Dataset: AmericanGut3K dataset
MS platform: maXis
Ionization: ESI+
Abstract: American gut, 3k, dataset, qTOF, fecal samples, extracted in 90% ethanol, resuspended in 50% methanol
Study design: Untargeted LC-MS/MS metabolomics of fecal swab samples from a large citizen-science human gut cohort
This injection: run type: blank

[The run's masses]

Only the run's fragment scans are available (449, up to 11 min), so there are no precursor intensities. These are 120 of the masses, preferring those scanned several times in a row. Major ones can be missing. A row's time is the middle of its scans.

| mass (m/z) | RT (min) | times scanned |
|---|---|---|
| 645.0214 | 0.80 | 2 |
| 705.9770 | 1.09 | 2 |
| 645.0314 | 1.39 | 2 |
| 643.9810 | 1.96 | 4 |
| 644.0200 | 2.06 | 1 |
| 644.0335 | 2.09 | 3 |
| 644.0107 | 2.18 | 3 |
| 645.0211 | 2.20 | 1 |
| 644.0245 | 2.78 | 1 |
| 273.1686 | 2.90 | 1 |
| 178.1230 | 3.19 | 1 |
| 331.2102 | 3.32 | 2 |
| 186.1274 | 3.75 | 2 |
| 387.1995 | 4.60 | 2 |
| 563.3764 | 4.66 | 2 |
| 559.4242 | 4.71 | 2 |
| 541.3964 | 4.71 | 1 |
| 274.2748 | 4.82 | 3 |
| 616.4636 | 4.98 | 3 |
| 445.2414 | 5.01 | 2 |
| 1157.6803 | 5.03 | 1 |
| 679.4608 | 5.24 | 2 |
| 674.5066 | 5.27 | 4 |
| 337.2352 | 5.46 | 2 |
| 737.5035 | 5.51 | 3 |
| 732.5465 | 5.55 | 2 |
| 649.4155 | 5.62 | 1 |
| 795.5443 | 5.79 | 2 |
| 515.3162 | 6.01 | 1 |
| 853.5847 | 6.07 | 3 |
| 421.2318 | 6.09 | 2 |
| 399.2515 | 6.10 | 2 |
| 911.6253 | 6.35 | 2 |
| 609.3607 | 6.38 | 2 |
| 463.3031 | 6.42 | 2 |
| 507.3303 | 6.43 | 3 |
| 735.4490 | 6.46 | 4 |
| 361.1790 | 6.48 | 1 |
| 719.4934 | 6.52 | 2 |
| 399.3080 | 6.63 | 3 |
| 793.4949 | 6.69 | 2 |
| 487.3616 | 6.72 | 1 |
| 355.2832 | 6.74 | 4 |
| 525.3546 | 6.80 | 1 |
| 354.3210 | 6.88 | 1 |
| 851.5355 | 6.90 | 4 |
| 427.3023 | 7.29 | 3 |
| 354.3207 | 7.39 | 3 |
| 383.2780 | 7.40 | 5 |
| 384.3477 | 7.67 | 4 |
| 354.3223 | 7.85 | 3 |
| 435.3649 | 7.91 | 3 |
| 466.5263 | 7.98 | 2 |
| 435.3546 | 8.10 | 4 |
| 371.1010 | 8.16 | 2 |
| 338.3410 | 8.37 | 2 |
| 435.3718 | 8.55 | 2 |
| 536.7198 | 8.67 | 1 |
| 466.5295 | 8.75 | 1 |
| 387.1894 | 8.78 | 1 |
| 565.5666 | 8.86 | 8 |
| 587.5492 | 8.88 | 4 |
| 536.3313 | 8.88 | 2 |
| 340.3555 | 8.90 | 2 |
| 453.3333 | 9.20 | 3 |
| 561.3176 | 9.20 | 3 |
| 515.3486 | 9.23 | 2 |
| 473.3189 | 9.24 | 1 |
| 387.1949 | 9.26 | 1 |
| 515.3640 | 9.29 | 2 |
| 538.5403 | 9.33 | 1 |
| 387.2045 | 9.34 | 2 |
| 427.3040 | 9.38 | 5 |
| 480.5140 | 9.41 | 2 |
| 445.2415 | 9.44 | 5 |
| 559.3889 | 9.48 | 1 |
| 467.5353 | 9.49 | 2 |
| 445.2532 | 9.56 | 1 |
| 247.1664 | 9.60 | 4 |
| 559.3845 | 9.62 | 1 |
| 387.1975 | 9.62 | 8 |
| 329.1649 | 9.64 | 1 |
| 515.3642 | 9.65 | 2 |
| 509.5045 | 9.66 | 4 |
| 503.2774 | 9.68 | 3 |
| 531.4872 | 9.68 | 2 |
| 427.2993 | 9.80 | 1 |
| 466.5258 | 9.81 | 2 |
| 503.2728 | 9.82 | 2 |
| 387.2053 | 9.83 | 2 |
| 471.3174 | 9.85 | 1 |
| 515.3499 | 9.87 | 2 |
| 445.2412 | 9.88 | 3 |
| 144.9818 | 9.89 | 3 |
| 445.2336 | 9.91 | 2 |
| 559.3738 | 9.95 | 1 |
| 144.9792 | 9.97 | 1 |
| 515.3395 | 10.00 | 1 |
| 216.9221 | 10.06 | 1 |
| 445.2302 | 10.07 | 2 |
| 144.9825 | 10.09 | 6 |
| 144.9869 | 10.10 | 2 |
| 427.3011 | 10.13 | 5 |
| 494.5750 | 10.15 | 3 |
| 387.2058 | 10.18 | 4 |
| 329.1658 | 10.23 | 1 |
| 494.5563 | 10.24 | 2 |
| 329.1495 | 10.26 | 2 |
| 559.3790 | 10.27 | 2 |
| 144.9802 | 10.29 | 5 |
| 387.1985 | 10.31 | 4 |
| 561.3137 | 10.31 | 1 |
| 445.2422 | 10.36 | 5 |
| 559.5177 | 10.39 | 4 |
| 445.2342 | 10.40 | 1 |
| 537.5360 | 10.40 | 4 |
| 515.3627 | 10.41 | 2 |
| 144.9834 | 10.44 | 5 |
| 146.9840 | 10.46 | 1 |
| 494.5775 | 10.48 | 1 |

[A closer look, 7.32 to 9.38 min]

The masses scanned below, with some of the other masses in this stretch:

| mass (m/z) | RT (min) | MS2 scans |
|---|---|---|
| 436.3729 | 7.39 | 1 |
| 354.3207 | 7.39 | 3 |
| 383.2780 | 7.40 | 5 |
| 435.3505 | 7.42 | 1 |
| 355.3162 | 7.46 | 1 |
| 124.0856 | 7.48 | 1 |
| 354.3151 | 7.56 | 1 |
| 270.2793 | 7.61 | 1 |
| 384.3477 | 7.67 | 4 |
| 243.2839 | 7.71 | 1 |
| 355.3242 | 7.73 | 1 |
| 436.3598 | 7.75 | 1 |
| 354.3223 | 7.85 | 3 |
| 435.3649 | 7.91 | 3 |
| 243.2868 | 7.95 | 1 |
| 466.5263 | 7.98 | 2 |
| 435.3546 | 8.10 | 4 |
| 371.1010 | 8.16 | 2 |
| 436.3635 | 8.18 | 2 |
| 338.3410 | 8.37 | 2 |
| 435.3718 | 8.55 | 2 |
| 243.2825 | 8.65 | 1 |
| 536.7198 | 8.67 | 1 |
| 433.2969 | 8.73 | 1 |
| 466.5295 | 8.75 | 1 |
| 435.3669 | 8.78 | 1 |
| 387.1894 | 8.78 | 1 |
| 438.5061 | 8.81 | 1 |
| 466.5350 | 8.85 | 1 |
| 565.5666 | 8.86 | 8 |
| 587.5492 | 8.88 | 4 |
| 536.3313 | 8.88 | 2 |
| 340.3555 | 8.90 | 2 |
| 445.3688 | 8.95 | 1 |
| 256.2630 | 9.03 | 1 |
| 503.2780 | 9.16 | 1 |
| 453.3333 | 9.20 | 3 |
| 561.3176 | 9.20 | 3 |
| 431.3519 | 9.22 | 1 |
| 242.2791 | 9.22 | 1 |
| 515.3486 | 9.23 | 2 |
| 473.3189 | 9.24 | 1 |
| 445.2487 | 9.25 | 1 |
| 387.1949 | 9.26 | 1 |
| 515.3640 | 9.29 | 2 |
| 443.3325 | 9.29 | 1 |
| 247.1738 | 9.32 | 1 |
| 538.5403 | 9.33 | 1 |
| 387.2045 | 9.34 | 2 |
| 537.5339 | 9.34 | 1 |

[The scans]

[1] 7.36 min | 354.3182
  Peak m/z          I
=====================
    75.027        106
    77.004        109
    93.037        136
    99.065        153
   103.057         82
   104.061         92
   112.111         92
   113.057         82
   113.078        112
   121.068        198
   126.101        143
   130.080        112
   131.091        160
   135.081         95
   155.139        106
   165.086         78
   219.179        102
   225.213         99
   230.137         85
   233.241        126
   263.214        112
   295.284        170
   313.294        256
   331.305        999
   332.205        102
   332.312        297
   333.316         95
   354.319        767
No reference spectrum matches. Formula: undetermined. By mass alone: 135.081 C9H11O+, 112.111 C7H14N+.

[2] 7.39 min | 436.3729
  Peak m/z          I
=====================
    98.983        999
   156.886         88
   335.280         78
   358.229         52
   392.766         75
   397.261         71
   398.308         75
Best ion formula, uncertain: C24H51O6+. The selected precursor is its M+1 isotope peak.

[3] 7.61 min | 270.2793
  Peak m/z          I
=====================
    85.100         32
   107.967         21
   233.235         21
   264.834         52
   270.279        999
The ion is C17H36NO+.

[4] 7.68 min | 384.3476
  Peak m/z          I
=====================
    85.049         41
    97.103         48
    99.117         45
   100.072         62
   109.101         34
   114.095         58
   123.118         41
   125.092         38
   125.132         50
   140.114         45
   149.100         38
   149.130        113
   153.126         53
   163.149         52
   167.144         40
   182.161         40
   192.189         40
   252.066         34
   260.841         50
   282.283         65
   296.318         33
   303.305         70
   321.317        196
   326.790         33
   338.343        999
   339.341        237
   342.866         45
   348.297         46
Likely formula C23H45NO3 ([M+H]+, ion C23H46NO3+).
Fragment ions:
  99.117 = C7H15+
  125.132 = C9H17+
  153.126 = C10H17O+
  303.305 = C22H39+
  338.343 = C22H44NO+ (CH2O2 lost)

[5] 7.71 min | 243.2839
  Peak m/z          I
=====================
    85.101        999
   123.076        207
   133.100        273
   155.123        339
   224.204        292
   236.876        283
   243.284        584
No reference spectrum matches. Formula: undetermined.

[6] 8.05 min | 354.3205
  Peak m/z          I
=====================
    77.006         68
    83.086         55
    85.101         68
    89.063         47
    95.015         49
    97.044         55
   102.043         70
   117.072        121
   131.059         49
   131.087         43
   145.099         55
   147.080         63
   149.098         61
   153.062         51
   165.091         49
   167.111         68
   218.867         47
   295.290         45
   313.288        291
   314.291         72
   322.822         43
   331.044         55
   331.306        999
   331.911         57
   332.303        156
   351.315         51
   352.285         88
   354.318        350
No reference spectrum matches. Formula: undetermined. By mass alone: 85.101 C6H13+, 83.086 C6H11+.

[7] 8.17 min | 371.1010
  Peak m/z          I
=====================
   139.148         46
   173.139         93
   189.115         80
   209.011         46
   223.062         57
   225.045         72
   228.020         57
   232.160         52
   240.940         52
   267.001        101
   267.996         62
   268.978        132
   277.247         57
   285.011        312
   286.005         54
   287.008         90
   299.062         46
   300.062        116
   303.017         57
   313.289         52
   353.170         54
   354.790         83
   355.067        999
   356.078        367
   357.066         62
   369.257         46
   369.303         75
Reads as siloxane background ion.

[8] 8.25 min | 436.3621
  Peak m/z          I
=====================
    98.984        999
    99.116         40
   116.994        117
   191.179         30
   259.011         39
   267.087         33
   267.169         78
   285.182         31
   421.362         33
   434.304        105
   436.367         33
Best ion formula, uncertain: C24H52O4P+. The selected precursor is its M+1 isotope peak.

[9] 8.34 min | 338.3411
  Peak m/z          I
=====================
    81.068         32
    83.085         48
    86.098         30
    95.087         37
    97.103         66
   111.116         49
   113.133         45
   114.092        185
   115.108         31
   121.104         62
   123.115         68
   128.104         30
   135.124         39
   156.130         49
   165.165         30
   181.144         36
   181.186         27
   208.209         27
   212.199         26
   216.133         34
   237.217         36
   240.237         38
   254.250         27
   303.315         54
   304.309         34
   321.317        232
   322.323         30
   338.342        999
The ion is C22H44NO+. This scan alone may not settle the call.

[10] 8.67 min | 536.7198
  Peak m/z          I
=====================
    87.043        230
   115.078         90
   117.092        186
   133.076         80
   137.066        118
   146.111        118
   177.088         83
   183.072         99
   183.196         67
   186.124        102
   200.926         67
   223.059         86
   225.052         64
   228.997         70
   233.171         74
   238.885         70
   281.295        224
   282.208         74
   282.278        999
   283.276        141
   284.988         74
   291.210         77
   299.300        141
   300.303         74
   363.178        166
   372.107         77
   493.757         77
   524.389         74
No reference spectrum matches. Formula: undetermined. By mass alone: 133.076 C8H9N2+, 87.043 C4H7O2+.

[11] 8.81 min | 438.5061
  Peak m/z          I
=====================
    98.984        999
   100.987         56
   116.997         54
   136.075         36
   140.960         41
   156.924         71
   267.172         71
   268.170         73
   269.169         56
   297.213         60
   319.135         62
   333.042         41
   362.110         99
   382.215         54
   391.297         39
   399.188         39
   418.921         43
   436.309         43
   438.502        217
Reads as inorganic or metal-containing ion.

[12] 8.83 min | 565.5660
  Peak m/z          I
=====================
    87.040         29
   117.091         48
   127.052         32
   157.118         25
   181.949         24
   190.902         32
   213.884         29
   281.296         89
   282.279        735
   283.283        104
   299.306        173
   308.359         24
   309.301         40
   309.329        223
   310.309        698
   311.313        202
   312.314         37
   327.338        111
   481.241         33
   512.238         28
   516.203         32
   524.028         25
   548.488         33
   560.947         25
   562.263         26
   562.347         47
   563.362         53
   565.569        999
Likely N-[2-(hexadecanoylamino)ethyl]octadecanamide, CCCCCCCCCCCCCCCCCC(=O)NCCNC(=O)CCCCCCCCCCCCCCC or a close isomer (C36H72N2O2, [M+H]+).
Fragment ions:
  117.091 = C6H13O2+
  281.296 = C18H37N2+
  282.279 = C18H36NO+
  299.306 = C18H39N2O+
  310.309 = C20H40NO+
  327.338 = C20H43N2O+
  565.569 = C36H73N2O2+ precursor

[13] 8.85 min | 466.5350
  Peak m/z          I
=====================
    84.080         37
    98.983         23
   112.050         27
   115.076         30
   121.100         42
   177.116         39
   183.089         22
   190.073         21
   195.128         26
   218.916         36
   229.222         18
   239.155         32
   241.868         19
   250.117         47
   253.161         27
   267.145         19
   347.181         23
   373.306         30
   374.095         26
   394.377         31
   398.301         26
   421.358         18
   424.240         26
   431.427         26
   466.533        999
Best ion formula, uncertain: C32H68N+. This scan alone may not settle the call.

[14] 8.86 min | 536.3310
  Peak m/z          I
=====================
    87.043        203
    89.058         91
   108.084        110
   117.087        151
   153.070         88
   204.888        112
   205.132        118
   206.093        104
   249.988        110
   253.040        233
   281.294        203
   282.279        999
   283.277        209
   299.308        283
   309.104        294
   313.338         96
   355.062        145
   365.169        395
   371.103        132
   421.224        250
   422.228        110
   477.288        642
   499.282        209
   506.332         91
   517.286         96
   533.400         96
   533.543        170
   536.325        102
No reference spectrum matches. Formula: undetermined. By mass alone: 87.043 C4H7O2+.

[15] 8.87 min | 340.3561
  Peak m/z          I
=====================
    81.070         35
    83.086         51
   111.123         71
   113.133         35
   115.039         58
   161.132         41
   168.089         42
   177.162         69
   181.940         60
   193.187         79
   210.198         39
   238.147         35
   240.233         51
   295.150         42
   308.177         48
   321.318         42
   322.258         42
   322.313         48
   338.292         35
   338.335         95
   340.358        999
Best ion formula, uncertain: C22H46NO+. This scan alone may not settle the call.

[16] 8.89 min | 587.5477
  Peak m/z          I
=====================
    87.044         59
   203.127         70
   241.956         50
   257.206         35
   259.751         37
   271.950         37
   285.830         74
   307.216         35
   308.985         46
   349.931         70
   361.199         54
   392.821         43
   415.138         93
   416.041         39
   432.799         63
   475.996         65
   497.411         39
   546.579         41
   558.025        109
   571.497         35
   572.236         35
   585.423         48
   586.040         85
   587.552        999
Appears at about the same time as scan 12, and together they fit one molecule, C36H72N2O2, as [M+H]+ there and [M+Na]+ here. That would make the ion C36H72N2NaO2+.

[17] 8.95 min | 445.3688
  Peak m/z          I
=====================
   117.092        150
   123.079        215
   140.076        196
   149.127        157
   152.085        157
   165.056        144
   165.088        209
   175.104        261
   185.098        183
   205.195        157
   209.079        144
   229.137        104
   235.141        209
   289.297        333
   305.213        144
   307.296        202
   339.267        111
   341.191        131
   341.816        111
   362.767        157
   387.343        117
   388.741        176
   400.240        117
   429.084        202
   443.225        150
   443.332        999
Best ion formula, uncertain: C29H49O3+. This scan alone may not settle the call.

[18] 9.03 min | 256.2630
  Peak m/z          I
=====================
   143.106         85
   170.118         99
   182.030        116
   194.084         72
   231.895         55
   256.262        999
Best ion formula, uncertain: C16H34NO+.

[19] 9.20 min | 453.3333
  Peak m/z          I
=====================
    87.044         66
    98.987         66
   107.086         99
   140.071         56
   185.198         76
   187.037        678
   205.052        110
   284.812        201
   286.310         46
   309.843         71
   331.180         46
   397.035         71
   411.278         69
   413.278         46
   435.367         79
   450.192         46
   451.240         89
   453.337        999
Best ion formula, uncertain: C30H45O3+. This scan alone may not settle the call.

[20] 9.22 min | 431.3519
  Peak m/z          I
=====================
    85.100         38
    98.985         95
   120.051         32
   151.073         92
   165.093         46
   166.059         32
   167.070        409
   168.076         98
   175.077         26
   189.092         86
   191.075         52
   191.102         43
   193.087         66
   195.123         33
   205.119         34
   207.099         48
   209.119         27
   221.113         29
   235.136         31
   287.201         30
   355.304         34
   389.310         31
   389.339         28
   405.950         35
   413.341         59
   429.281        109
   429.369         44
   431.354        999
The ion is C28H47O3+.

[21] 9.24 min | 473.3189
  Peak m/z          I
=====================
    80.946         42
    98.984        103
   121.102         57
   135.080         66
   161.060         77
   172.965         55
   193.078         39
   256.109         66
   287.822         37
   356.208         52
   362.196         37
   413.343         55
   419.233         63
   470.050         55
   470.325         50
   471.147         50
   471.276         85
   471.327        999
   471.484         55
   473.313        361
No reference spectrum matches. Formula: undetermined. By mass alone: 135.080 C9H11O+, 121.102 C9H13+.

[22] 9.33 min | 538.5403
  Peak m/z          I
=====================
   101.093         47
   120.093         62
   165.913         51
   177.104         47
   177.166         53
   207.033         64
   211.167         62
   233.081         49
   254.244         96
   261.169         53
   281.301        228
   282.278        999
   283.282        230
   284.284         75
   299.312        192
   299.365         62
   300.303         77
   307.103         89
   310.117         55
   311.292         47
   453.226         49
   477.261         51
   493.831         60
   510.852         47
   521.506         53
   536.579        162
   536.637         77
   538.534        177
Best ion formula, uncertain: C34H69N2O2+. The selected precursor is its M+1 isotope peak.

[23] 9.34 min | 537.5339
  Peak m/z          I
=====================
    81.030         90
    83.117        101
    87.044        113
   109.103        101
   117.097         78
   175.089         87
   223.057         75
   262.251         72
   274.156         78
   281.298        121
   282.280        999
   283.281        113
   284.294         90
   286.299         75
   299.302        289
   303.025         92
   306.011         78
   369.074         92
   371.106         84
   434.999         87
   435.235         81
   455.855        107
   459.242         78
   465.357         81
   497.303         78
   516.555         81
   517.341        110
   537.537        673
Likely formula C34H68N2O2 ([M+H]+, ion C34H69N2O2+). Likely class: Fatty Acyls.
Fragment ions:
  87.044 = C4H7O2+
  262.251 = C18H32N+
  282.280 = C18H36NO+
  284.294 = C18H38NO+
  537.537 = C34H69N2O2+ precursor
Ranked candidates for C34H68N2O2 [M+H]+:
  0.38 N-[2-(hexadecanoylamino)ethyl]hexadecanamide, CCCCCCCCCCCCCCCC(=O)NCCNC(=O)CCCCCCCCCCCCCCC
  0.04 2-hexyl-N-[2-(2-hexyldecanoylamino)ethyl]decanamide, CCCCCCCCC(CCCCCC)C(=O)NCCNC(=O)C(CCCCCC)CCCCCCCC
  0.58 none of these

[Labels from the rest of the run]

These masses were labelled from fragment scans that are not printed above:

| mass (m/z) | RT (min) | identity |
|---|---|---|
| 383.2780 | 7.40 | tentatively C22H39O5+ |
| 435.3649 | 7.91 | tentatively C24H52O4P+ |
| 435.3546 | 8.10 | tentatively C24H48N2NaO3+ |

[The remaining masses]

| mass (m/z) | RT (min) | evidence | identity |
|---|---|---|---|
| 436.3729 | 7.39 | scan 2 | perhaps an isotope peak of C24H51O6+ |
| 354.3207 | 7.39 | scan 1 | unknown |
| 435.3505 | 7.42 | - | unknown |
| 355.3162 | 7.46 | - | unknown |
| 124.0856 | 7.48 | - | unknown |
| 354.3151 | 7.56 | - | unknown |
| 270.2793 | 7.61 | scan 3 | probably C17H36NO+ |
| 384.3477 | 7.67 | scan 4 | probably C23H45NO3 [M+H]+ |
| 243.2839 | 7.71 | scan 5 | unknown |
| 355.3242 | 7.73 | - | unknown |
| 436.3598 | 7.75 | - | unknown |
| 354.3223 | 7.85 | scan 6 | unknown |
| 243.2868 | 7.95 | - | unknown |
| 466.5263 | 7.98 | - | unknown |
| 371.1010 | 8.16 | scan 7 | probably a siloxane background ion |
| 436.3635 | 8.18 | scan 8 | perhaps an isotope peak of C24H52O4P+ |
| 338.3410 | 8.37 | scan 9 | probably C22H44NO+ |
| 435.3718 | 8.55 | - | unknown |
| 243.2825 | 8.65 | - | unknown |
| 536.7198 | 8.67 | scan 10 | unknown |
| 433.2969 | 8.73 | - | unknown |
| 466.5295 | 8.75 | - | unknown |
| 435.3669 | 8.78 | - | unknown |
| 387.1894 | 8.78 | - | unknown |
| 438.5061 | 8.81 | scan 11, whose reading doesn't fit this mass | unknown |
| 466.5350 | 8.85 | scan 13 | tentatively C32H68N+ |
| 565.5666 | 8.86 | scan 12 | likely N-[2-(hexadecanoylamino)ethyl]octadecanamide or an isomer, C36H72N2O2 [M+H]+, usually a lab contaminant |
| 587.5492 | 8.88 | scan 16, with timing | probably [M+Na]+ of the molecule that gives 565.5666 (likely N-[2-(hexadecanoylamino)ethyl]octadecanamide or an isomer), usually a lab contaminant |
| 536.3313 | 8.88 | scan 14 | unknown |
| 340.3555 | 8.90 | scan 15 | tentatively C22H46NO+ |
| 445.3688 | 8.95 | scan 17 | tentatively C29H49O3+ |
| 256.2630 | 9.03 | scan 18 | tentatively C16H34NO+ |
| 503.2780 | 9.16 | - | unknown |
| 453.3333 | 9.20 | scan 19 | tentatively C30H45O3+ |
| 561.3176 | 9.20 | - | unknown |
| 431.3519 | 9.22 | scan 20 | probably C28H47O3+ |
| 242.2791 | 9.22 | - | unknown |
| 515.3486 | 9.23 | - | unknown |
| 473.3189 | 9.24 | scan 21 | unknown |
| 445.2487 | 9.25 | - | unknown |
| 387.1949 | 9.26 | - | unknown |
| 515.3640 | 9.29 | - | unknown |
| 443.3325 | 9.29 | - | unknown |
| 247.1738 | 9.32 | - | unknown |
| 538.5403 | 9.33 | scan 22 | perhaps an isotope peak of C34H69N2O2+ |
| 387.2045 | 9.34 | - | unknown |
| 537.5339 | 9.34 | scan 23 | probably C34H68N2O2 [M+H]+ |

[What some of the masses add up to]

- At 8.86 min, 2 masses probably come from one molecule, likely N-[2-(hexadecanoylamino)ethyl]octadecanamide or an isomer (C36H72N2O2), usually a lab contaminant: 565.5666 [M+H]+ and 587.5492 [M+Na]+.